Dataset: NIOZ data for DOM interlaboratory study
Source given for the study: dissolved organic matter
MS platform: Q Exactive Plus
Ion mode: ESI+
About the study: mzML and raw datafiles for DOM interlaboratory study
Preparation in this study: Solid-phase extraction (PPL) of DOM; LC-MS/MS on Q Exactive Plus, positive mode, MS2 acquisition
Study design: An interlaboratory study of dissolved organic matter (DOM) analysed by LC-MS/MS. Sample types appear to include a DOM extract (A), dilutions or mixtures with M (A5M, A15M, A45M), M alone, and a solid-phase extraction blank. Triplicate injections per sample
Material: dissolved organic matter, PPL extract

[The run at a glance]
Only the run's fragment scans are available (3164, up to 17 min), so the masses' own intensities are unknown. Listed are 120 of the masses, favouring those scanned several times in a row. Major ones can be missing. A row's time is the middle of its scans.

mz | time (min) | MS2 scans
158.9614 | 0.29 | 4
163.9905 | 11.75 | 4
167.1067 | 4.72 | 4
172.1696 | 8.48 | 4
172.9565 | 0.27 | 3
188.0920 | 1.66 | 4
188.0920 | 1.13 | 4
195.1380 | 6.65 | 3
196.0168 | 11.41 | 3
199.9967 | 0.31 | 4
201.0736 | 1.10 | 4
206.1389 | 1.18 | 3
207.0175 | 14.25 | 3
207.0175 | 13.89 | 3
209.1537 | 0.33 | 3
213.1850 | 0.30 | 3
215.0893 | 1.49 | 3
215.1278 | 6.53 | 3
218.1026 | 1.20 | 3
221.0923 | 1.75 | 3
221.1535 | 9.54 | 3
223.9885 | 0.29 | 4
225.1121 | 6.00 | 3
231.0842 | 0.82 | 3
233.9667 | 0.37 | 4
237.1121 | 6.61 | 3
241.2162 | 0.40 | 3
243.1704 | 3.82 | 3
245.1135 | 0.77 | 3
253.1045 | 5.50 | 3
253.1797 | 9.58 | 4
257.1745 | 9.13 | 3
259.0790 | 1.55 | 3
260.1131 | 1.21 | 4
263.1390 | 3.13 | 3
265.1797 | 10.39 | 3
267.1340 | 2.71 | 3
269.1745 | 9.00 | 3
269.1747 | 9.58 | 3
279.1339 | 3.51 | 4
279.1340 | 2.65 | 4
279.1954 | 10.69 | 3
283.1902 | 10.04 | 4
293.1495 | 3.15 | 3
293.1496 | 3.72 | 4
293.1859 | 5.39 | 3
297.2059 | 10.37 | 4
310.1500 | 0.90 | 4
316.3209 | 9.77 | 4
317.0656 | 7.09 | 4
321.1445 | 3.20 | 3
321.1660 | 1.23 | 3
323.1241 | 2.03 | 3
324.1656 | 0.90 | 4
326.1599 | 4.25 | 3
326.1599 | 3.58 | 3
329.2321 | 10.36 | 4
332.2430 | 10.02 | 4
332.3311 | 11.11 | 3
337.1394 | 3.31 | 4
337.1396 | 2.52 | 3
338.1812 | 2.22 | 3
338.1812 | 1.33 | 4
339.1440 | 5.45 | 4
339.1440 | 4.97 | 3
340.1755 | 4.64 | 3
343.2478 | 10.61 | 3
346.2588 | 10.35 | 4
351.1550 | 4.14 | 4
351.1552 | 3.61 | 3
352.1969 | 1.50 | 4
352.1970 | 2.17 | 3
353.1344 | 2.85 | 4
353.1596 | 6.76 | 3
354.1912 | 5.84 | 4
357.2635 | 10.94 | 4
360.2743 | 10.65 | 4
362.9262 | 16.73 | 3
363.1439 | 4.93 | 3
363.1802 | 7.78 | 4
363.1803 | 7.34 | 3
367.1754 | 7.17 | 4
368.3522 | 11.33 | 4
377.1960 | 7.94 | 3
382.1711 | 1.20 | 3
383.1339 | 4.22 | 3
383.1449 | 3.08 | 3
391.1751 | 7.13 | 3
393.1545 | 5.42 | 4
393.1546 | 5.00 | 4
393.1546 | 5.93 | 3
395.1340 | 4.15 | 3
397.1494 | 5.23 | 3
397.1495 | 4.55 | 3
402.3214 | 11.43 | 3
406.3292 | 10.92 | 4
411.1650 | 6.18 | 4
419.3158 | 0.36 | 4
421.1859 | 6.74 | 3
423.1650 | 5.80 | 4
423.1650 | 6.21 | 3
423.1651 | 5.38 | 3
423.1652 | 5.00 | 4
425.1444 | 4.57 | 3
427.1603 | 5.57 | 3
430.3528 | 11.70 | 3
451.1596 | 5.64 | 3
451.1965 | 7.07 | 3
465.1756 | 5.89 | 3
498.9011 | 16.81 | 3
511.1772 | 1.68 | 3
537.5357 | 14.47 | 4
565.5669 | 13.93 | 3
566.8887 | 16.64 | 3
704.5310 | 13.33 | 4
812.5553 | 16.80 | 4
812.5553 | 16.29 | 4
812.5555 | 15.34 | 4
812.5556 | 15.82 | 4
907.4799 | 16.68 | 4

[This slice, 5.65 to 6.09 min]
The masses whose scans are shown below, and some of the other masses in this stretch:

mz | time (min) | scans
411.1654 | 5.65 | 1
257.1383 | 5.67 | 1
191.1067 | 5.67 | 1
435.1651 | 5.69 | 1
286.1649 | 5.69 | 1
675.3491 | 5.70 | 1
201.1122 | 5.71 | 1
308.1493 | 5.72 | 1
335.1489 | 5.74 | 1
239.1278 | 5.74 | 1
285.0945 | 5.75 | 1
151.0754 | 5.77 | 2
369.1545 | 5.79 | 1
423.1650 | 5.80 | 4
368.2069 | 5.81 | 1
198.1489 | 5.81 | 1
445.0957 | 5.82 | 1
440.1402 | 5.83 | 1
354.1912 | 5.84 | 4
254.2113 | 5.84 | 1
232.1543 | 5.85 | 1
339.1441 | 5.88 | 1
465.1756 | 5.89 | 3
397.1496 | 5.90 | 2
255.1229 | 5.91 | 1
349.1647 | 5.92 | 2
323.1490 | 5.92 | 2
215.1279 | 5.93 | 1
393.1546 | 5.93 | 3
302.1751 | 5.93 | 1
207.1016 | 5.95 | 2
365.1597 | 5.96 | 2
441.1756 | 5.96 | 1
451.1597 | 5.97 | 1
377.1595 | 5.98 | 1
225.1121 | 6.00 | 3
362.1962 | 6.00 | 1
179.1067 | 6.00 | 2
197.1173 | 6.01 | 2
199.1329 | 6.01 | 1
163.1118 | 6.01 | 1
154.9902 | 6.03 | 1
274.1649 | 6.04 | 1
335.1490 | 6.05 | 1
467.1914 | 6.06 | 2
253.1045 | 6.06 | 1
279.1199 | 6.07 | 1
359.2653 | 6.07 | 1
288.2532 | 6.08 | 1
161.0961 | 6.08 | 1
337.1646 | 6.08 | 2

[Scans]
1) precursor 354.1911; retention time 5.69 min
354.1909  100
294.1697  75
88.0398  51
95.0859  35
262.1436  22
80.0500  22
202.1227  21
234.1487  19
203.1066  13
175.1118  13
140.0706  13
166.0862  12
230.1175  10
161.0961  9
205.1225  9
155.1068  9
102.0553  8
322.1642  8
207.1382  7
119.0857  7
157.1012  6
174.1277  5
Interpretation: C18H28NO6+; most likely C18H27NO6 as [M+H]+. No structure assigned.
Candidates for C18H27NO6 [M+H]+, with the chance of each: COC(=O)CC1C(C(C)=CC=CC(C)C(=O)OC)CNC1C(=O)OC (in silico): 14% | other: 86%
Peak assignments: 80.0500 = C5H6N+ | 88.0398 = C3H6NO2+ | 95.0859 = C7H11+ | 102.0553 = C4H8NO2+ | 119.0857 = C9H11+ | 140.0706 = C7H10NO2+ | 155.1068 = C9H15O2+ | 157.1012 = C12H13+ | 161.0961 = C11H13O+ | 166.0862 = C9H12NO2+ | 174.1277 = C12H16N+ | 175.1118 = C12H15O+ | 202.1227 = C13H16NO+ | 203.1066 = C13H15O2+ | 205.1225 = C13H17O2+ | 207.1382 = C13H19O2+ | 234.1487 = C14H20NO2+ | 262.1436 = C15H20NO3+ (loss of C3H8O3) | 354.1909 = precursor

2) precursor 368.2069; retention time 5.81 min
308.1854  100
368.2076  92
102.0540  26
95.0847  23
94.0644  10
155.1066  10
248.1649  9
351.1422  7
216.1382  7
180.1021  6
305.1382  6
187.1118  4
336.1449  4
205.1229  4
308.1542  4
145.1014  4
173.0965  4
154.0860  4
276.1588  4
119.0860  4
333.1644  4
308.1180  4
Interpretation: Composition C19H30NO6+; not identified further.

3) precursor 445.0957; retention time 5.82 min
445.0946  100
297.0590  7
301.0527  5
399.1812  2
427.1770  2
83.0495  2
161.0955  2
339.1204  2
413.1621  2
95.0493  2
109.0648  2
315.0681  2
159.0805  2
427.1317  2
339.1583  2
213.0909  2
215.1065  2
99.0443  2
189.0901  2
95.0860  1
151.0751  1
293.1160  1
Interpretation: C16H22NaO13+; most likely C16H22O13 as [M+Na]+. No structure assigned. Another ion of the same compound would help confirm this.
Peak assignments: 83.0495 = C5H7O+ | 95.0493 = C6H7O+ | 95.0860 = C7H11+ | 99.0443 = C5H7O2+ | 109.0648 = C7H9O+ | 151.0751 = C9H11O2+ | 159.0805 = C11H11O+ | 189.0901 = C10H14NaO2+ | 213.0909 = C14H13O2+ | 215.1065 = C14H15O2+ | 297.0590 = C11H14NaO8+ | 445.0946 = precursor

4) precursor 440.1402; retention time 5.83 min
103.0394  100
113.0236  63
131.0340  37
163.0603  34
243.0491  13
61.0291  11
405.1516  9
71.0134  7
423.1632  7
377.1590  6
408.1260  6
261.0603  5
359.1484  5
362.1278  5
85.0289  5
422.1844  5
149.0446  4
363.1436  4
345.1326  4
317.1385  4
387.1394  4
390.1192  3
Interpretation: Comes out with scan 3, and together they fit one molecule, C16H22O13, as [M+Na]+ there and [M+NH4]+ here. That would make the ion C16H26NO13+.
Peak assignments: 61.0291 = C2H5O2+ | 71.0134 = C3H3O2+ | 85.0289 = C4H5O2+ | 103.0394 = C4H7O3+ | 113.0236 = C5H5O3+ | 131.0340 = C5H7O4+ | 149.0446 = C5H9O5+ | 163.0603 = C6H11O5+ | 261.0603 = C10H13O8+

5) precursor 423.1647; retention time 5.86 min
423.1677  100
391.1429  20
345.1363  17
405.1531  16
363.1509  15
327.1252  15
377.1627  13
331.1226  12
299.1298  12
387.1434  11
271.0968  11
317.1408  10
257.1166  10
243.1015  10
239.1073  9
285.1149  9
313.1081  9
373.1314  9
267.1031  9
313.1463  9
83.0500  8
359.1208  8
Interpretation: Composition C21H27O9+; not identified further.

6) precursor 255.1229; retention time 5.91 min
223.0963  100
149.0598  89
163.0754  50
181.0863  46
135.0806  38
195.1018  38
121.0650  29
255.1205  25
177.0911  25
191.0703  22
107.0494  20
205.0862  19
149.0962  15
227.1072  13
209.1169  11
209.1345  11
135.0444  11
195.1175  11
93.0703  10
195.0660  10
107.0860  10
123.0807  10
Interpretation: C13H19O5+; most likely C13H18O5 as [M+H]+. No structure assigned.
Peak assignments: 93.0703 = C7H9+ | 107.0494 = C7H7O+ | 107.0860 = C8H11+ | 121.0650 = C8H9O+ | 123.0807 = C8H11O+ | 135.0444 = C8H7O2+ | 135.0806 = C9H11O+ | 149.0598 = C9H9O2+ | 149.0962 = C10H13O+ | 163.0754 = C10H11O2+ (loss of C3H8O3) | 177.0911 = C11H13O2+ (loss of C2H6O3) | 181.0863 = C10H13O3+ (loss of C3H6O2) | 191.0703 = C11H11O3+ | 195.0660 = C10H11O4+ (loss of C3H8O) | 195.1018 = C11H15O3+ (loss of C2H4O2) | 205.0862 = C12H13O3+ | 209.1169 = C12H17O3+ (loss of CH2O2) | 223.0963 = C12H15O4+ (loss of CH4O) | 255.1205 = precursor

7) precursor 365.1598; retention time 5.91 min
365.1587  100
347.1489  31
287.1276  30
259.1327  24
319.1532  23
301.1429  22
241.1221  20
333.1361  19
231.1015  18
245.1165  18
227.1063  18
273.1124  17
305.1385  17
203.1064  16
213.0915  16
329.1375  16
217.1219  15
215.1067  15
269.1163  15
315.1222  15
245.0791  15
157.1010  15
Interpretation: C19H25O7+; most likely C19H24O7 as [M+H]+. No structure assigned.
Peak assignments: 157.1010 = C12H13+ | 203.1064 = C13H15O2+ | 213.0915 = C14H13O2+ | 215.1067 = C14H15O2+ | 227.1063 = C15H15O2+ | 231.1015 = C14H15O3+ | 241.1221 = C16H17O2+ | 259.1327 = C16H19O3+ | 273.1124 = C16H17O4+ (loss of C3H8O3) | 305.1385 = C17H21O5+ (loss of C2H4O2) | 347.1489 = C19H23O6+ (loss of H2O) | 365.1587 = precursor

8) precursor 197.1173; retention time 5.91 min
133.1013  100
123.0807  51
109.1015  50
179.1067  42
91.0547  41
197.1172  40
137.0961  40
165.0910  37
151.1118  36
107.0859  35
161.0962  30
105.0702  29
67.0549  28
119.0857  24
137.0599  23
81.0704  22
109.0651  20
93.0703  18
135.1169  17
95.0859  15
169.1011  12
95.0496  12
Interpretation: Composition C11H17O3+; not identified further.
Candidates for C11H16O3 [M+H]+, with the chance of each: Loliolide, CC1(C)CC(O)CC2(C)OC(=O)C=C12: 13% | 1-oxacyclododec-9-ene-2,12-dione, O=C1CC=CCCCCCCC(=O)O1: 4% | other: 83%
Peak assignments: 67.0549 = C5H7+ | 81.0704 = C6H9+ | 91.0547 = C7H7+ | 93.0703 = C7H9+ | 95.0496 = C6H7O+ | 95.0859 = C7H11+ | 105.0702 = C8H9+ (loss of C3H8O3) | 107.0859 = C8H11+ (loss of C3H6O3) | 109.0651 = C7H9O+ (loss of C4H8O2) | 109.1015 = C8H13+ (loss of C3H4O3) | 119.0857 = C9H11+ (loss of C2H6O3) | 123.0807 = C8H11O+ (loss of C3H6O2) | 133.1013 = C10H13+ (loss of CH2O2 + H2O) | 135.1169 = C10H15+ (loss of CH2O3) | 137.0599 = C8H9O2+ (loss of C3H8O) | 137.0961 = C9H13O+ (loss of C2H4O2) | 151.1118 = C10H15O+ (loss of CH2O2) | 161.0962 = C11H13O+ (loss of 2 H2O) | 165.0910 = C10H13O2+ (loss of CH4O) | 179.1067 = C11H15O2+ (loss of H2O) | 197.1172 = precursor

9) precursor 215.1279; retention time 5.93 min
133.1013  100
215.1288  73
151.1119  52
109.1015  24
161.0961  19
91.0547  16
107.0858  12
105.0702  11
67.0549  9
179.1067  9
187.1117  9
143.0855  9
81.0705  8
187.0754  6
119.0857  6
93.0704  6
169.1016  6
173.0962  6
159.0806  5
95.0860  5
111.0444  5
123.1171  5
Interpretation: A weak lead: FA 11:2;O2, C11H18O4, [M+H]+.
Peak assignments: 67.0549 = C5H7+ | 81.0705 = C6H9+ | 91.0547 = C7H7+ | 93.0704 = C7H9+ | 95.0860 = C7H11+ | 105.0702 = C8H9+ | 107.0858 = C8H11+ | 109.1015 = C8H13+ | 111.0444 = C6H7O2+ | 119.0857 = C9H11+ | 123.1171 = C9H15+ (loss of C2H4O4) | 133.1013 = C10H13+ | 143.0855 = C11H11+ | 151.1119 = C10H15O+ (loss of CH2O2 + H2O) | 161.0961 = C11H13O+ (loss of 3 H2O) | 179.1067 = C11H15O2+ (loss of 2 H2O) | 215.1288 = precursor

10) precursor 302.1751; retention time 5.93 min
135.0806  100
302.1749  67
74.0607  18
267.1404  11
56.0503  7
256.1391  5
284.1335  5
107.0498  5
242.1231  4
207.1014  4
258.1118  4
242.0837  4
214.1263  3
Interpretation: [M+H]+ of C18H23NO3, probably 4-[2-[4-(3-amino-2-hydroxypropoxy)phenyl]propan-2-yl]phenol, CC(C)(c1ccc(O)cc1)c1ccc(OCC(O)CN)cc1. Likely class: Benzene and substituted derivatives.
Candidates for C18H23NO3 [M+H]+, with the chance of each: 4-[2-[4-(3-amino-2-hydroxypropoxy)phenyl]propan-2-yl]phenol, CC(C)(c1ccc(O)cc1)c1ccc(OCC(O)CN)cc1: 71% | other: 29%
Peak assignments: 56.0503 = C3H6N+ | 74.0607 = C3H8NO+ | 107.0498 = C7H7O+ | 135.0806 = C9H11O+ | 302.1749 = precursor

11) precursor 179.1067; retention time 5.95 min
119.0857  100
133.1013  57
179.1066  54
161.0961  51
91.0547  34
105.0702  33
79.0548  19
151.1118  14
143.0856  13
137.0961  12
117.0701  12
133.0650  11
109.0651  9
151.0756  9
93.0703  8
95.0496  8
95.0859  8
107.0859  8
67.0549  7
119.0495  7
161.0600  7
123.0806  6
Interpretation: Composition C11H15O2+; not identified further.
Peak assignments: 67.0549 = C5H7+ | 79.0548 = C6H7+ | 91.0547 = C7H7+ (loss of C4H8O2) | 93.0703 = C7H9+ (loss of C4H6O2) | 95.0496 = C6H7O+ (loss of C5H8O) | 95.0859 = C7H11+ (loss of C4H4O2) | 105.0702 = C8H9+ (loss of C3H6O2) | 107.0859 = C8H11+ (loss of C3H4O2) | 109.0651 = C7H9O+ (loss of C4H6O) | 117.0701 = C9H9+ (loss of C2H6O2) | 119.0495 = C8H7O+ (loss of C3H8O) | 119.0857 = C9H11+ (loss of C2H4O2) | 123.0806 = C8H11O+ (loss of C3H4O) | 133.0650 = C9H9O+ (loss of C2H6O) | 133.1013 = C10H13+ (loss of CH2O2) | 137.0961 = C9H13O+ (loss of C2H2O) | 143.0856 = C11H11+ (loss of 2 H2O) | 151.0756 = C9H11O2+ (loss of C2H4) | 151.1118 = C10H15O+ (loss of CO) | 161.0961 = C11H13O+ (loss of H2O) | 179.1066 = precursor

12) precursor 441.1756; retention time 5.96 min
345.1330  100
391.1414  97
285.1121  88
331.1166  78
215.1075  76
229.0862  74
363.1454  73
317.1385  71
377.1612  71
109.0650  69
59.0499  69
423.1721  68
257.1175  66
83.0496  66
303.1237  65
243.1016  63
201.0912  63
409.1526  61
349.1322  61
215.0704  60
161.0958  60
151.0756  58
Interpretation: C21H29O10+; most likely C21H28O10 as [M+H]+. No structure assigned.
Peak assignments: 59.0499 = C3H7O+ | 83.0496 = C5H7O+ | 109.0650 = C7H9O+ | 151.0756 = C9H11O2+ | 161.0958 = C11H13O+ | 201.0912 = C13H13O2+ | 215.0704 = C13H11O3+ | 215.1075 = C14H15O2+ | 229.0862 = C14H13O3+ | 243.1016 = C15H15O3+ | 257.1175 = C16H17O3+ | 303.1237 = C17H19O5+ | 317.1385 = C18H21O5+ | 363.1454 = C19H23O7+ (loss of C2H6O3) | 377.1612 = C20H25O7+ (loss of CH2O2 + H2O)

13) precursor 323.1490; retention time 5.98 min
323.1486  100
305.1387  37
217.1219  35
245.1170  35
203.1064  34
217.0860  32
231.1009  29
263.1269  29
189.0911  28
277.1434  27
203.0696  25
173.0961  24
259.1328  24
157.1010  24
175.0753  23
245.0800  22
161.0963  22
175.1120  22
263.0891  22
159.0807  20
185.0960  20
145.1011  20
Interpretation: C17H23O6+; most likely C17H22O6 as [M+H]+. No structure assigned.
Peak assignments: 145.1011 = C11H13+ | 157.1010 = C12H13+ | 159.0807 = C11H11O+ | 161.0963 = C11H13O+ | 173.0961 = C12H13O+ | 175.0753 = C11H11O2+ | 175.1120 = C12H15O+ | 185.0960 = C13H13O+ | 189.0911 = C12H13O2+ | 203.1064 = C13H15O2+ | 217.0860 = C13H13O3+ | 245.1170 = C15H17O3+ (loss of C2H6O3) | 259.1328 = C16H19O3+ (loss of CH2O2 + H2O) | 277.1434 = C16H21O4+ (loss of CH2O2) | 305.1387 = C17H21O5+ (loss of H2O) | 323.1486 = precursor

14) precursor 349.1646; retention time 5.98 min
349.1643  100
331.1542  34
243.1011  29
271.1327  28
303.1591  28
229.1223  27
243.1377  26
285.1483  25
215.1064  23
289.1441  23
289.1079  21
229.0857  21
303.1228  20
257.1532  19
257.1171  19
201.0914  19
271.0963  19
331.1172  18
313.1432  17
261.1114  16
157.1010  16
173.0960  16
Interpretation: Composition C19H25O6+; not identified further.
Peak assignments: 157.1010 = C12H13+ | 173.0960 = C12H13O+ | 201.0914 = C13H13O2+ | 215.1064 = C14H15O2+ | 229.0857 = C14H13O3+ | 229.1223 = C15H17O2+ | 243.1377 = C16H19O2+ | 257.1171 = C16H17O3+ (loss of C3H8O3) | 271.0963 = C16H15O4+ | 271.1327 = C17H19O3+ (loss of C2H6O3) | 289.1079 = C16H17O5+ (loss of C3H8O) | 289.1441 = C17H21O4+ (loss of C2H4O2) | 303.1228 = C17H19O5+ (loss of C2H6O) | 303.1591 = C18H23O4+ (loss of CH2O2) | 331.1542 = C19H23O5+ (loss of H2O) | 349.1643 = precursor

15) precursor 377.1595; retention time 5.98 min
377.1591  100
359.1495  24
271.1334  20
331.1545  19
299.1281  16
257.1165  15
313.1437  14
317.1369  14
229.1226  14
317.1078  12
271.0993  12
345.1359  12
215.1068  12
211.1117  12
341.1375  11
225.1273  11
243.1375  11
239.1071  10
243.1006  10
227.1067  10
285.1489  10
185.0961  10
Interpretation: C20H25O7+; most likely C20H24O7 as [M+H]+. No structure assigned.
Peak assignments: 185.0961 = C13H13O+ | 211.1117 = C15H15O+ | 215.1068 = C14H15O2+ | 225.1273 = C16H17O+ | 227.1067 = C15H15O2+ | 229.1226 = C15H17O2+ | 239.1071 = C16H15O2+ | 271.1334 = C17H19O3+ | 285.1489 = C18H21O3+ (loss of C2H4O4) | 299.1281 = C18H19O4+ (loss of C2H6O3) | 313.1437 = C19H21O4+ (loss of CH2O2 + H2O) | 331.1545 = C19H23O5+ (loss of CH2O2) | 359.1495 = C20H23O6+ (loss of H2O) | 377.1591 = precursor

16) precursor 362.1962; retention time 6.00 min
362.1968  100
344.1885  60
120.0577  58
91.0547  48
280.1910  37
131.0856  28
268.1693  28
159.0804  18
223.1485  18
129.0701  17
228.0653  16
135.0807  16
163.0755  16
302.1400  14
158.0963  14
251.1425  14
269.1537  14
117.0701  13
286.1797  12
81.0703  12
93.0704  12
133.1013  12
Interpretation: C20H28NO5+; most likely C20H27NO5 as [M+H]+. No structure assigned.
Peak assignments: 81.0703 = C6H9+ | 91.0547 = C7H7+ | 93.0704 = C7H9+ | 117.0701 = C9H9+ | 120.0577 = C8H8O+• | 129.0701 = C10H9+ | 131.0856 = C10H11+ | 133.1013 = C10H13+ | 135.0807 = C9H11O+ | 158.0963 = C11H12N+ | 159.0804 = C11H11O+ | 163.0755 = C10H11O2+ | 223.1485 = C17H19+ | 269.1537 = C18H21O2+ (loss of C2H7NO3) | 280.1910 = C16H26NO3+ (loss of C4H2O2) | 302.1400 = C17H20NO4+ (loss of C3H8O) | 362.1968 = precursor

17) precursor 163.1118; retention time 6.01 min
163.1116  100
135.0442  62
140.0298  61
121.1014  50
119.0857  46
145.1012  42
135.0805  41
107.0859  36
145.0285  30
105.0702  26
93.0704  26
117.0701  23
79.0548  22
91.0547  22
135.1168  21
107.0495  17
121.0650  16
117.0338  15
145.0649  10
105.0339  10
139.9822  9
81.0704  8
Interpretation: Composition C11H15O+; not identified further.
Peak assignments: 79.0548 = C6H7+ (loss of C5H8O) | 81.0704 = C6H9+ (loss of C5H6O) | 91.0547 = C7H7+ (loss of C4H8O) | 93.0704 = C7H9+ (loss of C4H6O) | 105.0339 = C7H5O+ (loss of C4H10) | 105.0702 = C8H9+ (loss of C3H6O) | 107.0495 = C7H7O+ (loss of C4H8) | 107.0859 = C8H11+ (loss of C3H4O) | 117.0701 = C9H9+ (loss of C2H6O) | 119.0857 = C9H11+ (loss of C2H4O) | 121.0650 = C8H9O+ (loss of C3H6) | 121.1014 = C9H13+ (loss of C2H2O) | 135.0805 = C9H11O+ (loss of C2H4) | 135.1168 = C10H15+ (loss of CO) | 145.1012 = C11H13+ (loss of H2O) | 163.1116 = precursor

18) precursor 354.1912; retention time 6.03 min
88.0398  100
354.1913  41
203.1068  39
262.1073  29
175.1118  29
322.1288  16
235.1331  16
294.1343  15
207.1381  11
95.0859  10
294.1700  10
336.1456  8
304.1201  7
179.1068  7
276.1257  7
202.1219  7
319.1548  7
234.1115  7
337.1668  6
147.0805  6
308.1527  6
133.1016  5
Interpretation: C18H28NO6+; most likely C18H27NO6 as [M+H]+. No structure assigned. Likely class: Carboxylic acids and derivatives.
Peak assignments: 88.0398 = C3H6NO2+ | 95.0859 = C7H11+ | 133.1016 = C10H13+ | 147.0805 = C10H11O+ | 175.1118 = C12H15O+ | 179.1068 = C11H15O2+ | 203.1068 = C13H15O2+ | 207.1381 = C13H19O2+ | 235.1331 = C14H19O3+ | 294.1343 = C15H20NO5+ (loss of C3H8O) | 294.1700 = C16H24NO4+ (loss of C2H4O2) | 319.1548 = C18H23O5+ (loss of H2O + NH3) | 354.1913 = precursor

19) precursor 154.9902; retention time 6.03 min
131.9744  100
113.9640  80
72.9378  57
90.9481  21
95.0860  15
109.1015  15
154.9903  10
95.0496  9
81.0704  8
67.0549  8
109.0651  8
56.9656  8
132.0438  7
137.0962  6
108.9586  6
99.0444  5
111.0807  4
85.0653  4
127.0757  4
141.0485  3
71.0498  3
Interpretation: Reads as inorganic or metal-containing ion.

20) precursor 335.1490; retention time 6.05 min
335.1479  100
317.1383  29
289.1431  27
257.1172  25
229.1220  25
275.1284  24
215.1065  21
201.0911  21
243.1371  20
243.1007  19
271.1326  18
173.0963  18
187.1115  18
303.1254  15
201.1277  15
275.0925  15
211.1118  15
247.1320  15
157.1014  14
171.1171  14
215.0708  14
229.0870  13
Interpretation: Composition C18H23O6+; not identified further.
Peak assignments: 157.1014 = C12H13+ | 171.1171 = C13H15+ | 173.0963 = C12H13O+ | 187.1115 = C13H15O+ | 201.0911 = C13H13O2+ | 201.1277 = C14H17O+ | 211.1118 = C15H15O+ | 215.0708 = C13H11O3+ | 215.1065 = C14H15O2+ | 229.0870 = C14H13O3+ | 229.1220 = C15H17O2+ | 257.1172 = C16H17O3+ (loss of C2H6O3) | 275.0925 = C15H15O5+ (loss of C3H8O) | 275.1284 = C16H19O4+ (loss of C2H4O2) | 317.1383 = C18H21O5+ (loss of H2O) | 335.1479 = precursor

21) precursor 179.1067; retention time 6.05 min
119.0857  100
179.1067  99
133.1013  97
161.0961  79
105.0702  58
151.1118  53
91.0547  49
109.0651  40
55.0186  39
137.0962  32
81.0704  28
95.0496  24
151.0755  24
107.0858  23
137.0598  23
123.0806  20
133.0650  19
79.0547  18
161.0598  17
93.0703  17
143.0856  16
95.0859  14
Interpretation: Composition C11H15O2+; not identified further.
Peak assignments: 55.0186 = C3H3O+ | 79.0547 = C6H7+ | 81.0704 = C6H9+ (loss of C5H6O2) | 91.0547 = C7H7+ (loss of C4H8O2) | 93.0703 = C7H9+ (loss of C4H6O2) | 95.0496 = C6H7O+ (loss of C5H8O) | 95.0859 = C7H11+ (loss of C4H4O2) | 105.0702 = C8H9+ (loss of C3H6O2) | 107.0858 = C8H11+ (loss of C3H4O2) | 109.0651 = C7H9O+ (loss of C4H6O) | 119.0857 = C9H11+ (loss of C2H4O2) | 123.0806 = C8H11O+ (loss of C3H4O) | 133.0650 = C9H9O+ (loss of C2H6O) | 133.1013 = C10H13+ (loss of CH2O2) | 137.0598 = C8H9O2+ (loss of C3H6) | 137.0962 = C9H13O+ (loss of C2H2O) | 143.0856 = C11H11+ (loss of 2 H2O) | 151.0755 = C9H11O2+ (loss of C2H4) | 151.1118 = C10H15O+ (loss of CO) | 161.0961 = C11H13O+ (loss of H2O) | 179.1067 = precursor

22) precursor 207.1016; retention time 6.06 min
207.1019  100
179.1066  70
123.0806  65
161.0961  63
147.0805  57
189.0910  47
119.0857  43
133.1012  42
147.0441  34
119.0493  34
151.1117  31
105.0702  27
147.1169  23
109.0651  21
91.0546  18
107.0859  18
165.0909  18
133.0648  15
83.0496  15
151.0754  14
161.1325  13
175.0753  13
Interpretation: Composition C12H15O3+; not identified further.
Peak assignments: 83.0496 = C5H7O+ | 91.0546 = C7H7+ | 105.0702 = C8H9+ | 107.0859 = C8H11+ | 109.0651 = C7H9O+ (loss of C5H6O2) | 119.0493 = C8H7O+ (loss of C4H8O2) | 119.0857 = C9H11+ (loss of C3H4O3) | 123.0806 = C8H11O+ (loss of C4H4O2) | 133.0648 = C9H9O+ (loss of C3H6O2) | 133.1012 = C10H13+ (loss of C2H2O3) | 147.0441 = C9H7O2+ (loss of C3H8O) | 147.0805 = C10H11O+ (loss of C2H4O2) | 151.0754 = C9H11O2+ (loss of C3H4O) | 151.1117 = C10H15O+ (loss of C2O2) | 161.0961 = C11H13O+ (loss of CH2O2) | 165.0909 = C10H13O2+ (loss of C2H2O) | 175.0753 = C11H11O2+ (loss of CH4O) | 179.1066 = C11H15O2+ (loss of CO) | 189.0910 = C12H13O2+ (loss of H2O) | 207.1019 = precursor

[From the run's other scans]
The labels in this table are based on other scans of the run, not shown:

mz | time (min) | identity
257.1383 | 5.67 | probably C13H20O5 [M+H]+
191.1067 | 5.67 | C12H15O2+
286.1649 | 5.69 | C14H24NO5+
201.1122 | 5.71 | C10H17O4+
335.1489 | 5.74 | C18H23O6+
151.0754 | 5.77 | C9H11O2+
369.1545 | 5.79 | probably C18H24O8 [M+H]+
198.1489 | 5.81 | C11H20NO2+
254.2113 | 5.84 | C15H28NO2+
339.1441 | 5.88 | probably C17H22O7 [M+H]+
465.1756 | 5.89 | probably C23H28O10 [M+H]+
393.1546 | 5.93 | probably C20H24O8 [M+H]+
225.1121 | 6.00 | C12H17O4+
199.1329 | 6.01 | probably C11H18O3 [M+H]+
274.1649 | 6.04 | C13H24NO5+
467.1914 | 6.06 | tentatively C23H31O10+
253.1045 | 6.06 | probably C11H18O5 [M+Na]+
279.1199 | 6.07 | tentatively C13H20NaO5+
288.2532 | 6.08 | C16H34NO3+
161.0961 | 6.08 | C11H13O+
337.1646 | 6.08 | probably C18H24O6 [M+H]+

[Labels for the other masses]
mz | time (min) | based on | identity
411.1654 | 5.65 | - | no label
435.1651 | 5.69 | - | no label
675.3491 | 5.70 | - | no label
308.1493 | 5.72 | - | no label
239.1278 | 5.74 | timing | probably [M+H-H2O]+ of the molecule that gives 257.1383 (C13H20O5)
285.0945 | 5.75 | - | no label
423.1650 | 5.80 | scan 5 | probably C21H27O9+
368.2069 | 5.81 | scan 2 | probably C19H30NO6+
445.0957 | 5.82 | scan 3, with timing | probably [M+Na]+ of the molecule that gives 440.1402 (C16H22O13)
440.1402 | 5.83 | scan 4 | probably C16H22O13 [M+NH4]+
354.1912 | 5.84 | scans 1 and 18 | probably C18H27NO6 [M+H]+
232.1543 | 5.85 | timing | probably [M+NH4]+ of the molecule that gives 215.1279 (tentatively FA 11:2;O2)
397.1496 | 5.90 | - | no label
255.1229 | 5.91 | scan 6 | probably C13H18O5 [M+H]+
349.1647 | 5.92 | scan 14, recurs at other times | C19H25O6+ (perhaps background, or a peak's tail)
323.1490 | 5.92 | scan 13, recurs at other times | probably C17H22O6 [M+H]+ (perhaps background, or a peak's tail)
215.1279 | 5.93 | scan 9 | tentatively FA 11:2;O2, C11H18O4 [M+H]+
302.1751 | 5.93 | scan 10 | likely 4-[2-[4-(3-amino-2-hydroxypropoxy)phenyl]propan-2-yl]phenol, C18H23NO3 [M+H]+, usually a lab contaminant
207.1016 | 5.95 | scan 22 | C12H15O3+
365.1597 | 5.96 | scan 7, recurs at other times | probably C19H24O7 [M+H]+ (perhaps background, or a peak's tail)
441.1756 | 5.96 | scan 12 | probably C21H28O10 [M+H]+
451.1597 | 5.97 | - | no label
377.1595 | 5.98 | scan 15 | probably C20H24O7 [M+H]+
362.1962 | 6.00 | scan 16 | probably C20H27NO5 [M+H]+
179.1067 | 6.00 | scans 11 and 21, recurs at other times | C11H15O2+ (perhaps background, or a peak's tail)
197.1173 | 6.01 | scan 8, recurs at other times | C11H17O3+ (perhaps background, or a peak's tail)
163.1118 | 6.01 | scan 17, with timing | probably [M+H-2H2O]+ of the molecule that gives 199.1329 (C11H18O3)
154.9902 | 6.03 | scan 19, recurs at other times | probably an inorganic or metal-containing ion (perhaps background, or a peak's tail)
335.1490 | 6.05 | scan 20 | C18H23O6+
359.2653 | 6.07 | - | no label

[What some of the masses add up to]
- At 5.67 min, 2 masses probably come from one molecule, C13H20O5: 257.1383 [M+H]+ and 239.1278 [M+H-H2O]+.
- At 5.83 min, 2 masses probably come from one molecule, C16H22O13: 440.1402 [M+NH4]+ and 445.0957 [M+Na]+.
- At 5.93 min, 2 masses probably come from one molecule, tentatively FA 11:2;O2 (C11H18O4): 215.1279 [M+H]+ and 232.1543 [M+NH4]+.
- At 6.01 min, 2 masses probably come from one molecule, C11H18O3: 199.1329 [M+H]+ and 163.1118 [M+H-2H2O]+.